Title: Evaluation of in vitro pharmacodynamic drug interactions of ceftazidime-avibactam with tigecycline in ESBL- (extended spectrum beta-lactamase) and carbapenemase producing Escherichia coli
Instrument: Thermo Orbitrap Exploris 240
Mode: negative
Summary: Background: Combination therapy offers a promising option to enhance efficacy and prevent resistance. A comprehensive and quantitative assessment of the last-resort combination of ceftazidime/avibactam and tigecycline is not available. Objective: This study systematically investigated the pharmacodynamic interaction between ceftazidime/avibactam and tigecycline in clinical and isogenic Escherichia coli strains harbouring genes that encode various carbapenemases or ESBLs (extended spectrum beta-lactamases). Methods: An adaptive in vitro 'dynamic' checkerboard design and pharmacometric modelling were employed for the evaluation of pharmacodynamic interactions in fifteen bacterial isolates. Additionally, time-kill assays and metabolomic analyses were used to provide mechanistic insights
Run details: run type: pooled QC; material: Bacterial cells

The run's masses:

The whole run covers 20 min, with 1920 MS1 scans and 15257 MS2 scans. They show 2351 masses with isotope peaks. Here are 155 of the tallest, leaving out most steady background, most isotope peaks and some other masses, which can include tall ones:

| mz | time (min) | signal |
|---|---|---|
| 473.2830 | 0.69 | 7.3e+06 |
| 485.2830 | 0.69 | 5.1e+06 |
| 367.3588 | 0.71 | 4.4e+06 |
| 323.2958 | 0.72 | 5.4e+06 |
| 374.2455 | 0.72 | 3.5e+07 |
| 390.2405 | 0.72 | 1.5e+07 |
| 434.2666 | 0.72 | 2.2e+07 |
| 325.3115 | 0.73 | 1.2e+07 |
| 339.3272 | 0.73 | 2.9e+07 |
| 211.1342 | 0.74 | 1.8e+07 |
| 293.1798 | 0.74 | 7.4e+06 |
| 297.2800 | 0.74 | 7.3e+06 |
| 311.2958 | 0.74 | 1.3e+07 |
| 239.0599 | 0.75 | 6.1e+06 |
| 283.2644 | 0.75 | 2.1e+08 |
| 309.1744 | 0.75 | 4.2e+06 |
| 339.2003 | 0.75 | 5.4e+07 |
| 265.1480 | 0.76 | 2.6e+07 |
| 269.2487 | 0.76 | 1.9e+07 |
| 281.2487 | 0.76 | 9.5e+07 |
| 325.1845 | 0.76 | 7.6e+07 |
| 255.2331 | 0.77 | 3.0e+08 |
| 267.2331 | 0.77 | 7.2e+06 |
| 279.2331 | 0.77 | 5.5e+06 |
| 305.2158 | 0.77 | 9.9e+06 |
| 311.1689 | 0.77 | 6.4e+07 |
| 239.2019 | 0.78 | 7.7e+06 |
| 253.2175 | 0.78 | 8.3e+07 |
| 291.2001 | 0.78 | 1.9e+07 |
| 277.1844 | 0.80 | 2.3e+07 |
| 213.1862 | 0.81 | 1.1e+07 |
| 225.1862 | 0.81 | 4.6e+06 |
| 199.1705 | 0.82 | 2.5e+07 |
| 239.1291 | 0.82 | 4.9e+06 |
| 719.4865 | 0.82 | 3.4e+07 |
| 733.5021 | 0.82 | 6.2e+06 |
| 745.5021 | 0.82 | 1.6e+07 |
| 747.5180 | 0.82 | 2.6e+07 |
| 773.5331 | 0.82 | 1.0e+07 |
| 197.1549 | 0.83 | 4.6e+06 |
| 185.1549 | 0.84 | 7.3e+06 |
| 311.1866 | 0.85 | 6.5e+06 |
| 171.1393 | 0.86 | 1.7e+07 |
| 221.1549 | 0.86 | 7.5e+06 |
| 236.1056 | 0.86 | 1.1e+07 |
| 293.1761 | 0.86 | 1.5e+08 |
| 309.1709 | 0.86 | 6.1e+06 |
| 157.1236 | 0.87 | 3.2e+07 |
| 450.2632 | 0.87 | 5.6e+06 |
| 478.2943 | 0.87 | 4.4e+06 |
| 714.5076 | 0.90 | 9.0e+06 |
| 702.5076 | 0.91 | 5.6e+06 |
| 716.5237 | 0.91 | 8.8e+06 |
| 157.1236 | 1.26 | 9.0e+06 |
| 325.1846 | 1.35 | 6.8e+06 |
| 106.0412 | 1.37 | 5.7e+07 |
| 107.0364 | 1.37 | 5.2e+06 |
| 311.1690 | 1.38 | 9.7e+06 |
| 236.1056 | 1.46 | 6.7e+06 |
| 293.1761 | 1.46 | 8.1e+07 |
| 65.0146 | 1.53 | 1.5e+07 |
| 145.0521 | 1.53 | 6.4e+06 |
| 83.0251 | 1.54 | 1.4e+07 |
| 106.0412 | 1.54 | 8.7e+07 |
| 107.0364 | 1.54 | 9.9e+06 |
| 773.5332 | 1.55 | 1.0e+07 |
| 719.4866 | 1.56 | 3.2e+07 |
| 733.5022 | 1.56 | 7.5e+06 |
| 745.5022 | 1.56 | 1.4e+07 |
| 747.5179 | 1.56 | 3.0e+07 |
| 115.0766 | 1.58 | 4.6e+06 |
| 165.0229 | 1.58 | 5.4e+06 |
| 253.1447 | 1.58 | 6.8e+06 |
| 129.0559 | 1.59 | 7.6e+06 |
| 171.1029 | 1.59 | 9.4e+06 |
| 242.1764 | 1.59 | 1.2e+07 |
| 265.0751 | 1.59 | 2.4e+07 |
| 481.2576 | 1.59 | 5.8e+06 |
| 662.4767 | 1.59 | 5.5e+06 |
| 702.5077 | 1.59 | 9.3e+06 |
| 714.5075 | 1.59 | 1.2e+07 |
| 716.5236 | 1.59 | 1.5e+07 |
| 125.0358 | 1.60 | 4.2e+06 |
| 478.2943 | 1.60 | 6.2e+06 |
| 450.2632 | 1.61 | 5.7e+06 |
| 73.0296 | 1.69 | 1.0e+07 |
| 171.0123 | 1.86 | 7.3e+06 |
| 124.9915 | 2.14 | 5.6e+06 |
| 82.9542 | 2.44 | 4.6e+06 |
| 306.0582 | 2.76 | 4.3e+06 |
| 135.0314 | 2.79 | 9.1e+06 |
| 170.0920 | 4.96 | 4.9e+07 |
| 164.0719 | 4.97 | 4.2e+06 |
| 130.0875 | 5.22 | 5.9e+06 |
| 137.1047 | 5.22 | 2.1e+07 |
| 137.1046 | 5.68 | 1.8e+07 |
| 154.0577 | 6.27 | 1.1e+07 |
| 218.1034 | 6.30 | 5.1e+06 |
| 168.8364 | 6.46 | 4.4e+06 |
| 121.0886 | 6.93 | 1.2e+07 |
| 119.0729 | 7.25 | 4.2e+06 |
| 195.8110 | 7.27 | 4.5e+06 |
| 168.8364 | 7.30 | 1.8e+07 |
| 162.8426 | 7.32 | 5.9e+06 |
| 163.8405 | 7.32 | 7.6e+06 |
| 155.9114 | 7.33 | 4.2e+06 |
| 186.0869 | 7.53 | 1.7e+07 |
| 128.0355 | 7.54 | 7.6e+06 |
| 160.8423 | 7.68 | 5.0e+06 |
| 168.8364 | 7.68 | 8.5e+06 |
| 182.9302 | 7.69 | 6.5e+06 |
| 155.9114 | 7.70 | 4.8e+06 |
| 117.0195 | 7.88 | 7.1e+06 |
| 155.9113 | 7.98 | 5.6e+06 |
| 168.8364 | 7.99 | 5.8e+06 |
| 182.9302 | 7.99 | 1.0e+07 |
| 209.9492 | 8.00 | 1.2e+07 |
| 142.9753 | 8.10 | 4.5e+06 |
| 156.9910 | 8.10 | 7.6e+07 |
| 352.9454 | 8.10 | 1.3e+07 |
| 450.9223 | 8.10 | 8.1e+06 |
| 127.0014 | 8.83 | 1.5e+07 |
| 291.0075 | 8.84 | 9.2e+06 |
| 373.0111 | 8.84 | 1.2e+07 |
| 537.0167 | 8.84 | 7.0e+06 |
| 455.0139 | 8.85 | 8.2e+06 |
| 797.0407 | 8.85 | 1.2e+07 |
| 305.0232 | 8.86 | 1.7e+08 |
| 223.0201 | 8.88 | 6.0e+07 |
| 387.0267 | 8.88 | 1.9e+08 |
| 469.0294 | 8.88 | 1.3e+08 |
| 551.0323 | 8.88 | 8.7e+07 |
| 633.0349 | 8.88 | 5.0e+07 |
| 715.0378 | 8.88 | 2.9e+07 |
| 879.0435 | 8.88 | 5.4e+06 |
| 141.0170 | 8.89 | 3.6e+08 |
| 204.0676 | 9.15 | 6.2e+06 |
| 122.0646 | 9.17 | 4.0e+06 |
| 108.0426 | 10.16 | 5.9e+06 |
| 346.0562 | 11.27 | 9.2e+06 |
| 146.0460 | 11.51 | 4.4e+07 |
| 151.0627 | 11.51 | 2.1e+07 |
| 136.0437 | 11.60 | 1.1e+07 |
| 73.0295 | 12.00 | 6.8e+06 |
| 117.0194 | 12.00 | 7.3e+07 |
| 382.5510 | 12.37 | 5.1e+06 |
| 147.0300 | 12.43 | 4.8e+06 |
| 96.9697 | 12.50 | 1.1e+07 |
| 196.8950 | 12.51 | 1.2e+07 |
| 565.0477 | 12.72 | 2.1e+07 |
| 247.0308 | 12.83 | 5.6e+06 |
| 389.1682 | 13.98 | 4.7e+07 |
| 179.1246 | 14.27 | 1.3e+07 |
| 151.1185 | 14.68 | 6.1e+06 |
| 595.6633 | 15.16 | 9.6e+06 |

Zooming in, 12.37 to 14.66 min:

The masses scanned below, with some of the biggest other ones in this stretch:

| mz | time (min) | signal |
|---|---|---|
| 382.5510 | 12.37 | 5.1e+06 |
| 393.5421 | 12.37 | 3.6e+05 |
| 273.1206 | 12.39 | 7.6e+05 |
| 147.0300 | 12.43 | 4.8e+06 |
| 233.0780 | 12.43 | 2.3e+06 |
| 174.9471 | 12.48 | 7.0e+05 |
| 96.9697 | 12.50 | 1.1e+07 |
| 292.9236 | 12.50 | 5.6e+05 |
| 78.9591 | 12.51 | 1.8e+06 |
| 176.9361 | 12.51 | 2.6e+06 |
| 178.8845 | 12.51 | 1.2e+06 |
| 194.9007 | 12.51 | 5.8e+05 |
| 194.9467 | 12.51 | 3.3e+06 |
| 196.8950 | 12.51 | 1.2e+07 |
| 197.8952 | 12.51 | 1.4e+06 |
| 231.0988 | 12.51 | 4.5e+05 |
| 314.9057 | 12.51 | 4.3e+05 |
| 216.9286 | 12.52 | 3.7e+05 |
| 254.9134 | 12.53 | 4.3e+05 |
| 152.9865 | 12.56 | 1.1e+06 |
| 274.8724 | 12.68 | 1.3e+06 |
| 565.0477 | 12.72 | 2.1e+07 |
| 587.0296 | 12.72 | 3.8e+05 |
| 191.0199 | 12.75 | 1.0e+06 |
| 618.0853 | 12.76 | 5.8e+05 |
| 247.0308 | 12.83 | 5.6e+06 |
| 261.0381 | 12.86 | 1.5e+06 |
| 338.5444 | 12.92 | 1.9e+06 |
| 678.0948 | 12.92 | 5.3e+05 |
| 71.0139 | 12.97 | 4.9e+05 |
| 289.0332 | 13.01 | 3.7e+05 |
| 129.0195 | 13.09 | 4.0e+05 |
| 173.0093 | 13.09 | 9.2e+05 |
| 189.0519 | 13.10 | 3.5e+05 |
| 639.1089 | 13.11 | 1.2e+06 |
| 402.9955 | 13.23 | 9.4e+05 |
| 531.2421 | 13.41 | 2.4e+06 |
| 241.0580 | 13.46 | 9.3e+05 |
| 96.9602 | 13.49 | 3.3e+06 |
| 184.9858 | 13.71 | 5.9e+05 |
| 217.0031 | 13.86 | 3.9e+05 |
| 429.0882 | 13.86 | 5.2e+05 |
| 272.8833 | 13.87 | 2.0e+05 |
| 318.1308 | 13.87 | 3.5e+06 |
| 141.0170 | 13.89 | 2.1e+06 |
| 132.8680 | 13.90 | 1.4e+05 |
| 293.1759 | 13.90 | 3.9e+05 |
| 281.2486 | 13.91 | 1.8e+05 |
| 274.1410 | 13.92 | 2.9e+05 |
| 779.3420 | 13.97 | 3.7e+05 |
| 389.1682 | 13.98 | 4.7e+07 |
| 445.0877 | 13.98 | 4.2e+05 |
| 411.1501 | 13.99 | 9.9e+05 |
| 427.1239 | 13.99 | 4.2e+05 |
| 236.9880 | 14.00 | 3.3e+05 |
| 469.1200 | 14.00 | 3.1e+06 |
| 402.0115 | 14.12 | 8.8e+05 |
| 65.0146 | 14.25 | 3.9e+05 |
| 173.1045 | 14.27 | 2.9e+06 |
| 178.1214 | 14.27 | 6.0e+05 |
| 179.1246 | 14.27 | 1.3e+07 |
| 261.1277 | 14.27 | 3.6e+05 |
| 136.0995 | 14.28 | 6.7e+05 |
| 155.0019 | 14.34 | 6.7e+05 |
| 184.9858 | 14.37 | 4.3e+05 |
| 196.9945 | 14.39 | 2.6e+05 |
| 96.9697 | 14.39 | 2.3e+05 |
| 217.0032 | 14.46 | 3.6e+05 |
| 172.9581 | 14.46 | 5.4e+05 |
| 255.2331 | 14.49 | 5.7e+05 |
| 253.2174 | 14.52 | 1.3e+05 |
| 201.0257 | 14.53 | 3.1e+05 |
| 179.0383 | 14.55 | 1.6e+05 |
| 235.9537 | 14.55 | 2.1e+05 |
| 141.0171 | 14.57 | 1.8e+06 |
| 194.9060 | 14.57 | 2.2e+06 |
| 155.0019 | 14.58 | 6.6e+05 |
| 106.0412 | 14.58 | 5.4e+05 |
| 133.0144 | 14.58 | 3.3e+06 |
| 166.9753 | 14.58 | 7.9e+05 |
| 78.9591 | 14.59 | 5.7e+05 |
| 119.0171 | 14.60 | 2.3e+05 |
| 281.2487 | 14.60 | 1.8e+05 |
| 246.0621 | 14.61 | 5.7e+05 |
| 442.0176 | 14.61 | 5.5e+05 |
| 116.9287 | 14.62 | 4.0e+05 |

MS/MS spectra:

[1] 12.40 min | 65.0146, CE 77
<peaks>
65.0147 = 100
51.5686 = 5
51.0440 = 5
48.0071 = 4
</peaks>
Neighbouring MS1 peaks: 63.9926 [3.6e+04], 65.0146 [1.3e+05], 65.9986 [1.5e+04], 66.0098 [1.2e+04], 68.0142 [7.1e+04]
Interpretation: Composition C3HN2-; not identified further. A better scan would help confirm this.

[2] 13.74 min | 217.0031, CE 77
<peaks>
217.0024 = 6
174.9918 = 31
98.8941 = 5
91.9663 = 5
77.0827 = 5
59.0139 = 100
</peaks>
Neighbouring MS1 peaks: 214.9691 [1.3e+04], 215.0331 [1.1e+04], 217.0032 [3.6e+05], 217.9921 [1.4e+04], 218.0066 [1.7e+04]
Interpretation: Losses from the precursor: C2H2O to 174.9918. No formula scored well. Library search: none.

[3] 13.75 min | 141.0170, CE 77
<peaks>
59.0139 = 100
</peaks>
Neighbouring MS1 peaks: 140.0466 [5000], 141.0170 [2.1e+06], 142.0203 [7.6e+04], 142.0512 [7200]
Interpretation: Tentative composition C4H6NaO4-. Another ion of the same compound would help confirm this.
Fragment ions: m/z 59.0139 C2H3O2- (loss of C2H3NaO2)

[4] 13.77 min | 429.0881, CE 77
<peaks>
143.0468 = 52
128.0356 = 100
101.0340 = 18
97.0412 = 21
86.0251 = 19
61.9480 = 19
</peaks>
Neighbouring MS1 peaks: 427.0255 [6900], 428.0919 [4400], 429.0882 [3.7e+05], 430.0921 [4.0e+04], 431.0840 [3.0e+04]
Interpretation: No formula scored well. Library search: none.

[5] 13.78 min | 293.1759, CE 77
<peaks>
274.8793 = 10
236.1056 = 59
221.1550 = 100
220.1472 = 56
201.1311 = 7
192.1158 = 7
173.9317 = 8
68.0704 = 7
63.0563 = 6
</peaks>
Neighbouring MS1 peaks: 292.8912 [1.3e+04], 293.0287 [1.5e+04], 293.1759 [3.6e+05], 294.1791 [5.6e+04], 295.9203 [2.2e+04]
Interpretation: Candidate ion formulas, none certain: C17H25O4- 0.87. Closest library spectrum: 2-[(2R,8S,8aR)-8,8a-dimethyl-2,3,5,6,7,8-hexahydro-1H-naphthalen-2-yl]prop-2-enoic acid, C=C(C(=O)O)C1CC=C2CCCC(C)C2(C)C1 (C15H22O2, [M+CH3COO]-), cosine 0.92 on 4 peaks; too weak to name it.

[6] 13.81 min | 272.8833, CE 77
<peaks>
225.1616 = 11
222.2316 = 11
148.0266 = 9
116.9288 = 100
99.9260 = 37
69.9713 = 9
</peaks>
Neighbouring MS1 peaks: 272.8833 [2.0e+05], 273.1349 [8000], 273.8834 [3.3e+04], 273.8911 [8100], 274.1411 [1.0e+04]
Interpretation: Likely inorganic or metal-containing ion.

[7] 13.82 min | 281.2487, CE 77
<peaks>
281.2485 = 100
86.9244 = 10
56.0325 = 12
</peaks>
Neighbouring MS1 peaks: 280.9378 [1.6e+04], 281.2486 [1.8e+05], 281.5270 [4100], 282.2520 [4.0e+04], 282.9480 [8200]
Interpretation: Composition C18H33O2-; not identified further. A better scan would help confirm this.

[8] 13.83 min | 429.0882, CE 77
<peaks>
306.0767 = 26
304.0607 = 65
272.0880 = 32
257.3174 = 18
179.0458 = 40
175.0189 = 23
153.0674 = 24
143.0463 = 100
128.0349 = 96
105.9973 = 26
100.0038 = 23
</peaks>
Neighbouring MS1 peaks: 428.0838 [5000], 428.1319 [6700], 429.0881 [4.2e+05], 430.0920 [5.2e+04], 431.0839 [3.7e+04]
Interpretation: Candidate ion formulas, none certain: C19H17N4O6S- 0.38. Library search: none.

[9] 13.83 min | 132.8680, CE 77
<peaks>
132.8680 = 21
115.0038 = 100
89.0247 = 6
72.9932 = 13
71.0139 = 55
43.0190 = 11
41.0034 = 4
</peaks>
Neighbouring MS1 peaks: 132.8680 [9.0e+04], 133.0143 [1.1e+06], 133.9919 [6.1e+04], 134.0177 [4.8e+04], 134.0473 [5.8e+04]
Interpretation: No formula scored well. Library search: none. The spectrum may be mixed.

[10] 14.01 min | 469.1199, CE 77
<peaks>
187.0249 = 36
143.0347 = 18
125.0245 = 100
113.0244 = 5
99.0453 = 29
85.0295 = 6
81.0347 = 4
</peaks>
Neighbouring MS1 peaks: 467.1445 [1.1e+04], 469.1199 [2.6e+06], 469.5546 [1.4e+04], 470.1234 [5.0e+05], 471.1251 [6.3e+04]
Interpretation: C17H25O15-; most likely C17H26O15 as [M-H]-. No structure assigned. Class: Organooxygen compounds.
Fragment ions: m/z 187.0249 C7H7O6-; m/z 143.0347 C6H7O4-; m/z 125.0245 C6H5O3-; m/z 113.0244 C5H5O3-; m/z 99.0453 C5H7O2-; m/z 85.0295 C4H5O2-; m/z 81.0347 C5H5O-

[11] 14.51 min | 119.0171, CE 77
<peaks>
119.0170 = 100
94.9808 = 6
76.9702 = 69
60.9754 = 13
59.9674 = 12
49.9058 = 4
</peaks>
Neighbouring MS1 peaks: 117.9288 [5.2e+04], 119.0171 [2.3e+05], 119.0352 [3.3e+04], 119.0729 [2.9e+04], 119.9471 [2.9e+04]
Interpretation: Tentative composition C4H7O2S-. Class: Sulfonyls.
Fragment ions: m/z 119.0170 C4H7O2S- precursor; m/z 76.9702 CHO2S- (loss of C3H6); m/z 60.9754 CHOS- (loss of C3H6O)

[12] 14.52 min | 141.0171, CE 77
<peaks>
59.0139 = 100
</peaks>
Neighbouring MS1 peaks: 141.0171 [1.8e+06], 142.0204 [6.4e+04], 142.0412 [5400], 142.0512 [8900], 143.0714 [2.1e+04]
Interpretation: Tentative composition C4H6NaO4-. Another ion of the same compound would help confirm this.
Fragment ions: m/z 59.0139 C2H3O2- (loss of C2H3NaO2)

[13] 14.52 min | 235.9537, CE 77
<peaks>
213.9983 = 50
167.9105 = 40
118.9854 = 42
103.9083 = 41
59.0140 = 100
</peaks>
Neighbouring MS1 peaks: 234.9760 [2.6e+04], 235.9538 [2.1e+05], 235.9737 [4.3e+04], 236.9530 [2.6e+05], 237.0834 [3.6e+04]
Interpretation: Likely inorganic or metal-containing ion. A better scan would help confirm this.

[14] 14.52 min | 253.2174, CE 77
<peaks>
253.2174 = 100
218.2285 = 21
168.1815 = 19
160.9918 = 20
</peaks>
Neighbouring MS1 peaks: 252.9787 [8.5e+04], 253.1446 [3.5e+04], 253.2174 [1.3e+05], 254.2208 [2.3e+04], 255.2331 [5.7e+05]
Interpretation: Composition C16H29O2-; not identified further. The spectrum may be mixed.

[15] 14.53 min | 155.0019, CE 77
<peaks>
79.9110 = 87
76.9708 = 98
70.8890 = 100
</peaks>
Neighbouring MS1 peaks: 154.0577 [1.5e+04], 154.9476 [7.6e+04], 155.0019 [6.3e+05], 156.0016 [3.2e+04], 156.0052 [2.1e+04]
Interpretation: Tentative composition C3H7O5S-.

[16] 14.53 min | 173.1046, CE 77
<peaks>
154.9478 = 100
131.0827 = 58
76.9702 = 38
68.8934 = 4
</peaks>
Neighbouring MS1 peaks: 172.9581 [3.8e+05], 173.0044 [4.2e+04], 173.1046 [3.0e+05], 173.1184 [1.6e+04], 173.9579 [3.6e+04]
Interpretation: [M-H]- of C6H14N4O2, probably Arginine, NC(N)=NCCCC(N)C(=O)O. Some main peaks are unassigned, so the spectrum may be mixed. The spectrum may be mixed.

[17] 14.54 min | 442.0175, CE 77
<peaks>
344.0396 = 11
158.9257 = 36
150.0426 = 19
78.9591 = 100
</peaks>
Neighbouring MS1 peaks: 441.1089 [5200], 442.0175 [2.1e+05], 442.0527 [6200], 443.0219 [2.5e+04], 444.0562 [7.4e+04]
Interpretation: [M-H]- of C10H15N5O11P2, probably Guanosine diphosphate, Nc1nc(=O)c2ncn(C3OC(COP(=O)(O)OP(=O)(O)O)C(O)C3O)c2[nH]1. Class: Purine nucleotides.
Fragment ions: m/z 344.0396 C10H11N5O7P- (*P(=O)(O)OCC1OC(n2cnc3c(=O)nc(N)[nH]c32)C(O)C1O); m/z 150.0426 C5H4N5O- (*n1cnc2c(=O)nc(N)[nH]c21); m/z 78.9591 O3P- metaphosphate
Candidates for C10H15N5O11P2 [M-H]-, with the chance of each: 0.83 Guanosine diphosphate, Nc1nc(=O)c2ncn(C3OC(COP(=O)(O)OP(=O)(O)O)C(O)C3O)c2[nH]1; 0.17 other

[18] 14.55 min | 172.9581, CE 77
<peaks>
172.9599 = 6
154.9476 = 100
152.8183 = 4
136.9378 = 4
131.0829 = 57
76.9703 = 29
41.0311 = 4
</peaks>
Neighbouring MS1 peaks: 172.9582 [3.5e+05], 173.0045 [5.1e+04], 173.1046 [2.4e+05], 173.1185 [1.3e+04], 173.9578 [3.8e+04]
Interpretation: Composition C2H5O5S2-; not identified further. A better scan would help confirm this.
Fragment ions: m/z 172.9599 C2H5O5S2- precursor; m/z 154.9476 C2H3O4S2- (loss of H2O); m/z 136.9378 C2HO3S2- (loss of 2 H2O); m/z 76.9703 CHO2S- (loss of CH4O3S)

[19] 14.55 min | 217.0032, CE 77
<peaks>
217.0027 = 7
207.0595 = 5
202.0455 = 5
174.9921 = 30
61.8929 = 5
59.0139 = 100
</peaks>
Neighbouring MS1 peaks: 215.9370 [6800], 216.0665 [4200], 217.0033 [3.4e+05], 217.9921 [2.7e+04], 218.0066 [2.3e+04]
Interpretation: Losses from the precursor: C2H2O to 174.9921. No formula scored well. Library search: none.

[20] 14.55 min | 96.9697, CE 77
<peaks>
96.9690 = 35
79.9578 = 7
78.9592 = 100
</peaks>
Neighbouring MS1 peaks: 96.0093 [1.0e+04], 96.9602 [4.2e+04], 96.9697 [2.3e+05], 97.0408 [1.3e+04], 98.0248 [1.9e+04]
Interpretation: Tentative composition CH2ClO3-. A better scan would help confirm this.
Fragment ions: m/z 96.9690 CH2ClO3- precursor; m/z 78.9592 CClO2- (loss of H2O)
Candidates for CH3ClO3 [M-H]-, with the chance of each: 0.21 chloromethanetriol, OC(O)(O)Cl; 0.79 other

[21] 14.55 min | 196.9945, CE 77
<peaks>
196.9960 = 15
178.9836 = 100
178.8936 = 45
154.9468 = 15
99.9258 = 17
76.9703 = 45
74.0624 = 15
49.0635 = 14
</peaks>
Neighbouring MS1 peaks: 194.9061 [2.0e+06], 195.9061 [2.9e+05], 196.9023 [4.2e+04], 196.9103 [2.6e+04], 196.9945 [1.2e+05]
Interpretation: Likely inorganic or metal-containing ion.

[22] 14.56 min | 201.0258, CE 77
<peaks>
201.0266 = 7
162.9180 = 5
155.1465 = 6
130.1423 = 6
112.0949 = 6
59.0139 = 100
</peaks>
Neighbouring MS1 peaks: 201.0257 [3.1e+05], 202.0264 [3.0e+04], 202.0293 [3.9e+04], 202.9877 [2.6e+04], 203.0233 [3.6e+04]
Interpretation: Candidate ion formulas, none certain: C5H13O4S2- 0.10. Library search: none.

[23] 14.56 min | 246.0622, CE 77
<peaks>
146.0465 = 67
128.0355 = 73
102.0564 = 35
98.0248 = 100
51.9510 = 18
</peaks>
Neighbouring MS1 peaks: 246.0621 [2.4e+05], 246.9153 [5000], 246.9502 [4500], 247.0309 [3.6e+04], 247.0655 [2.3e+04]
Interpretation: [M-H]- of C9H13NO7, probably N(2)-Succinylglutamate, O=C(O)CCC(=O)NC(CCC(=O)O)C(=O)O. Class: Carboxylic acids and derivatives.
Fragment ions: m/z 146.0465 C5H8NO4- (*NC(CCC(=O)O)C(=O)O); m/z 128.0355 C5H6NO3-; m/z 102.0564 C4H8NO2-; m/z 98.0248 C4H4NO2-
Candidates for C9H13NO7 [M-H]-, with the chance of each: 0.71 N(2)-Succinylglutamate, O=C(O)CCC(=O)NC(CCC(=O)O)C(=O)O; 0.29 other

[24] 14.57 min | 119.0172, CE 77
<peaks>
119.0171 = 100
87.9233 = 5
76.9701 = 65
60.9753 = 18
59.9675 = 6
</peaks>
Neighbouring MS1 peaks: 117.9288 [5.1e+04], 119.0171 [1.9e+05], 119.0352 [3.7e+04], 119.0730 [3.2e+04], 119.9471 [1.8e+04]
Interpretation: Tentative composition C4H7O2S-.
Fragment ions: m/z 119.0171 C4H7O2S- precursor; m/z 76.9701 CHO2S- (loss of C3H6); m/z 60.9753 CHOS- (loss of C3H6O)

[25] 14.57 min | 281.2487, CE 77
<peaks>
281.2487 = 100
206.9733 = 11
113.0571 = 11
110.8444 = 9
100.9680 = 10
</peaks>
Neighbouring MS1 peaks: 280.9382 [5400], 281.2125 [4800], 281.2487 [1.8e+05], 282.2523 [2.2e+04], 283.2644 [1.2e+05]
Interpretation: C18H33O2-; most likely C18H34O2 as [M-H]-. No structure assigned.

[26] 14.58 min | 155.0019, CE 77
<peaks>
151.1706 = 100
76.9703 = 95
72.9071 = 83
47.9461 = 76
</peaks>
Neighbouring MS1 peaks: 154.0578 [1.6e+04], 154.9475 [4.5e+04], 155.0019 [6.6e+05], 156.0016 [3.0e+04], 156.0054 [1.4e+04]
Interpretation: Tentative composition C3H7O5S-. A better scan would help confirm this.

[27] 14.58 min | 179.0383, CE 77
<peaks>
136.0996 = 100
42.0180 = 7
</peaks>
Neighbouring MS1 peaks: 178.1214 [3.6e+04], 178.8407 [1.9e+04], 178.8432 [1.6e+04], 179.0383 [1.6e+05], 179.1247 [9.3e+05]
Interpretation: Tentative composition C6H11O4S-. Another ion of the same compound would help confirm this. Some main peaks are unassigned, so the spectrum may be mixed. The spectrum may be mixed.

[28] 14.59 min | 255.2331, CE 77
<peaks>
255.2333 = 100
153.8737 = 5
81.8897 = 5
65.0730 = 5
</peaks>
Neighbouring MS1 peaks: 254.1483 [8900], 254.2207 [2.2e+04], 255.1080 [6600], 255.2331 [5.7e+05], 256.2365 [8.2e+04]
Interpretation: Composition C16H31O2-; not identified further.

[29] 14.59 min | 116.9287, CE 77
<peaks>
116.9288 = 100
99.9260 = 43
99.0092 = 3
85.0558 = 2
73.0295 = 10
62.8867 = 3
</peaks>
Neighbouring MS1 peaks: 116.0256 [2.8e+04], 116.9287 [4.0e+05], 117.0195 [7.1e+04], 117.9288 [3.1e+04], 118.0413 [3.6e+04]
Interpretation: No formula scored well. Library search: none.

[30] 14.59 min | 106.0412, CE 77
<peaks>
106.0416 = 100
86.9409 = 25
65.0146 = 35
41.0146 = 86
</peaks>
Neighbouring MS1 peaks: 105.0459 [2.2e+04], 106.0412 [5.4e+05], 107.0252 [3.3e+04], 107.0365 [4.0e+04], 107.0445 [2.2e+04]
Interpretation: C5H4N3-; most likely C5H5N3 as [M-H]-. No structure assigned.
Fragment ions: m/z 106.0416 C5H4N3- precursor; m/z 65.0146 C3HN2- (loss of C2H3N)

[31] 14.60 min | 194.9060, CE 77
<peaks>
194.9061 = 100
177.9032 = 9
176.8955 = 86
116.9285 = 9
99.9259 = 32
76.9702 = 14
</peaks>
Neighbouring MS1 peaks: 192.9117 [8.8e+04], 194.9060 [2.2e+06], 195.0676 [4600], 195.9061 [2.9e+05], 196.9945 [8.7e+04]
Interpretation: Likely inorganic or metal-containing ion.

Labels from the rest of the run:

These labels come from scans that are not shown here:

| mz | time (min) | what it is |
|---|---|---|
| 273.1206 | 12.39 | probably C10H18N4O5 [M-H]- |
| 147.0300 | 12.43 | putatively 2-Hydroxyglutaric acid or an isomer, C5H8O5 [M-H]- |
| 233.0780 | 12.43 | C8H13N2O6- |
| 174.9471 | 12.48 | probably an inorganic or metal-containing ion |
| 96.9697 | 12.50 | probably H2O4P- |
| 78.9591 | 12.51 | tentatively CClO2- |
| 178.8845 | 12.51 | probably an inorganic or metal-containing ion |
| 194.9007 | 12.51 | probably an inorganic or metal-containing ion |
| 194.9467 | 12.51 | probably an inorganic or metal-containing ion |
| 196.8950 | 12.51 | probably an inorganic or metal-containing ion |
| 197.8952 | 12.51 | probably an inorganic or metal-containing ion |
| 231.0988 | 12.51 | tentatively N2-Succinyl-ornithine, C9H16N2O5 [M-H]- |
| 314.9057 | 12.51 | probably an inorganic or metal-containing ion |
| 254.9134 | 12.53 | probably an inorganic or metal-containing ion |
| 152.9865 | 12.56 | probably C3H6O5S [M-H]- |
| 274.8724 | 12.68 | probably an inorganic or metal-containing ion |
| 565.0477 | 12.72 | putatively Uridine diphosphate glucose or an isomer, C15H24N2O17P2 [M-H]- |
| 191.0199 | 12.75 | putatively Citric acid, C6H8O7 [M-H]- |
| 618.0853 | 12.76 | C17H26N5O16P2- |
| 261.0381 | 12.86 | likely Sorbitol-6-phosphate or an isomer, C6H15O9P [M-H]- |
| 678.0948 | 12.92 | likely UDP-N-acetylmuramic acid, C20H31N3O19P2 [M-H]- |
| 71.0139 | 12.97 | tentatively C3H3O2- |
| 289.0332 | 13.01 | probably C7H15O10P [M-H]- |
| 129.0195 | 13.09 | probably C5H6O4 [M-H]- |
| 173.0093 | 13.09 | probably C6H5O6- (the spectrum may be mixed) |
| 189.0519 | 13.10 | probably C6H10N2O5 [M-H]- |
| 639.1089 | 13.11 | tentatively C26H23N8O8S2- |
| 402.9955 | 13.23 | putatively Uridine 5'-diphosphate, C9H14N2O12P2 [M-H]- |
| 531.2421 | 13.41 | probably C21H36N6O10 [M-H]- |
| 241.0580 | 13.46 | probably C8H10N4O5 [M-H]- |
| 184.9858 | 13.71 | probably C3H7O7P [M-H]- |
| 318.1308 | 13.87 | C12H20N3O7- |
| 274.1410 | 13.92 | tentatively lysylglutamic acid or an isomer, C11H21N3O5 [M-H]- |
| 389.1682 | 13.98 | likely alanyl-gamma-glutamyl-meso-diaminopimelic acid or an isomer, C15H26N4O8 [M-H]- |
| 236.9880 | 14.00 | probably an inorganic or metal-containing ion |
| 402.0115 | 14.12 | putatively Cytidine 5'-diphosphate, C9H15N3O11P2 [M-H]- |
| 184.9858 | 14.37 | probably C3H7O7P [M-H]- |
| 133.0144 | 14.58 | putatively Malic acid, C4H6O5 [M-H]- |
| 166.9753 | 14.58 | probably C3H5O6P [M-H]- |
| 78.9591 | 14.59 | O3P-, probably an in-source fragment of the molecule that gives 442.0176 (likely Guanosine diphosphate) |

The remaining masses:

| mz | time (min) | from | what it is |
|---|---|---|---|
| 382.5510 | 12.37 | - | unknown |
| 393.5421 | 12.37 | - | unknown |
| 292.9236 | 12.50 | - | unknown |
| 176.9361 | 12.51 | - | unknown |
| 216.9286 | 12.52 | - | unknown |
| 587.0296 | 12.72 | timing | probably [M+Na-2H]- of the molecule that gives 565.0477 (putatively Uridine diphosphate glucose or an isomer) |
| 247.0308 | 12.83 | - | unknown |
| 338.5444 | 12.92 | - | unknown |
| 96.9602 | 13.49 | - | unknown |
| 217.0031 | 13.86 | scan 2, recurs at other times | unknown (perhaps background, or a peak's tail) |
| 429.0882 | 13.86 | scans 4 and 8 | unknown |
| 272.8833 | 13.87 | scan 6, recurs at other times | probably an inorganic or metal-containing ion (perhaps background, or a peak's tail) |
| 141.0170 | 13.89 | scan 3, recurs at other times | tentatively C4H6NaO4- (perhaps background, or a peak's tail) |
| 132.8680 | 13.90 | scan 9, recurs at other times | unknown (perhaps background, or a peak's tail) |
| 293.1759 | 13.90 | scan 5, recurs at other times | unknown (perhaps background, or a peak's tail) |
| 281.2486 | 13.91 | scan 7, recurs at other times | probably C18H33O2- (perhaps background, or a peak's tail) |
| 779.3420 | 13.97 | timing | probably [2M-H]- of the molecule that gives 389.1682 (C15H26N4O8) |
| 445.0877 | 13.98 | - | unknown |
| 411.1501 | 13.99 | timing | probably [M+Na-2H]- of the molecule that gives 389.1682 (C15H26N4O8) |
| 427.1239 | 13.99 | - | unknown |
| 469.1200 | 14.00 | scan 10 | probably C17H26O15 [M-H]- |
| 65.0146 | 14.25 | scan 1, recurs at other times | probably C3HN2- (perhaps background, or a peak's tail) |
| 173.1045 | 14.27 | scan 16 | likely Arginine, C6H14N4O2 [M-H]- (the spectrum may be mixed) |
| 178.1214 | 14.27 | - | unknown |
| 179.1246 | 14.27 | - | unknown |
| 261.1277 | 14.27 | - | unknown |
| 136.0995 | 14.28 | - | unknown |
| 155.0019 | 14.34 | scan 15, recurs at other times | tentatively C3H7O5S- (perhaps background, or a peak's tail) |
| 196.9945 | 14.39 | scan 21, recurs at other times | probably an inorganic or metal-containing ion (perhaps background, or a peak's tail) |
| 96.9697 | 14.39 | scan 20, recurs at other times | tentatively CH2ClO3- (perhaps background, or a peak's tail) |
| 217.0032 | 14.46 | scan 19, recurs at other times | unknown (perhaps background, or a peak's tail) |
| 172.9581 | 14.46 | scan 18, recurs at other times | probably C2H5O5S2- (perhaps background, or a peak's tail) |
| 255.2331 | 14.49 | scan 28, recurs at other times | probably C16H31O2- (perhaps background, or a peak's tail) |
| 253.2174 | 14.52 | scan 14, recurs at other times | probably C16H29O2- (the spectrum may be mixed) (perhaps background, or a peak's tail) |
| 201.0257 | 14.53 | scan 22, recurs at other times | unknown (perhaps background, or a peak's tail) |
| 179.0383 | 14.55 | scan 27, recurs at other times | tentatively C6H11O4S- (the spectrum may be mixed) (perhaps background, or a peak's tail) |
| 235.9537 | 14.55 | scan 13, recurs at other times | probably an inorganic or metal-containing ion (perhaps background, or a peak's tail) |
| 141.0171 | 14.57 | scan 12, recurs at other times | tentatively C4H6NaO4- (perhaps background, or a peak's tail) |
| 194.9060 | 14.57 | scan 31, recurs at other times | probably an inorganic or metal-containing ion (perhaps background, or a peak's tail) |
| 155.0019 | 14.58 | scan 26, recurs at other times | tentatively C3H7O5S- (perhaps background, or a peak's tail) |
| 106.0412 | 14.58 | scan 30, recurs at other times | probably C5H5N3 [M-H]- (perhaps background, or a peak's tail) |
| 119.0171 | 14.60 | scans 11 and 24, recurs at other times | tentatively C4H7O2S- (perhaps background, or a peak's tail) |
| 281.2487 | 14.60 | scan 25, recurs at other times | probably C18H34O2 [M-H]- (perhaps background, or a peak's tail) |
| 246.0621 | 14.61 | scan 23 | likely N(2)-Succinylglutamate, C9H13NO7 [M-H]- |
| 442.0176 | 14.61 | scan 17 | likely Guanosine diphosphate, C10H15N5O11P2 [M-H]- |
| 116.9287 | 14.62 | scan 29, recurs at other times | unknown (perhaps background, or a peak's tail) |

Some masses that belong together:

- At 12.72 min, 2 masses probably come from one molecule, putatively Uridine diphosphate glucose or an isomer (C15H24N2O17P2): 565.0477 [M-H]- and 587.0296 [M+Na-2H]-.
- At 13.98 min, 3 masses probably come from one molecule, likely alanyl-gamma-glutamyl-meso-diaminopimelic acid or an isomer (C15H26N4O8): 389.1682 [M-H]-, 411.1501 [M+Na-2H]- and 779.3420 [2M-H]-.
- At 14.61 min, 2 masses probably come from one molecule, likely Guanosine diphosphate (C10H15N5O11P2): 442.0176 [M-H]- and 78.9591 fragment.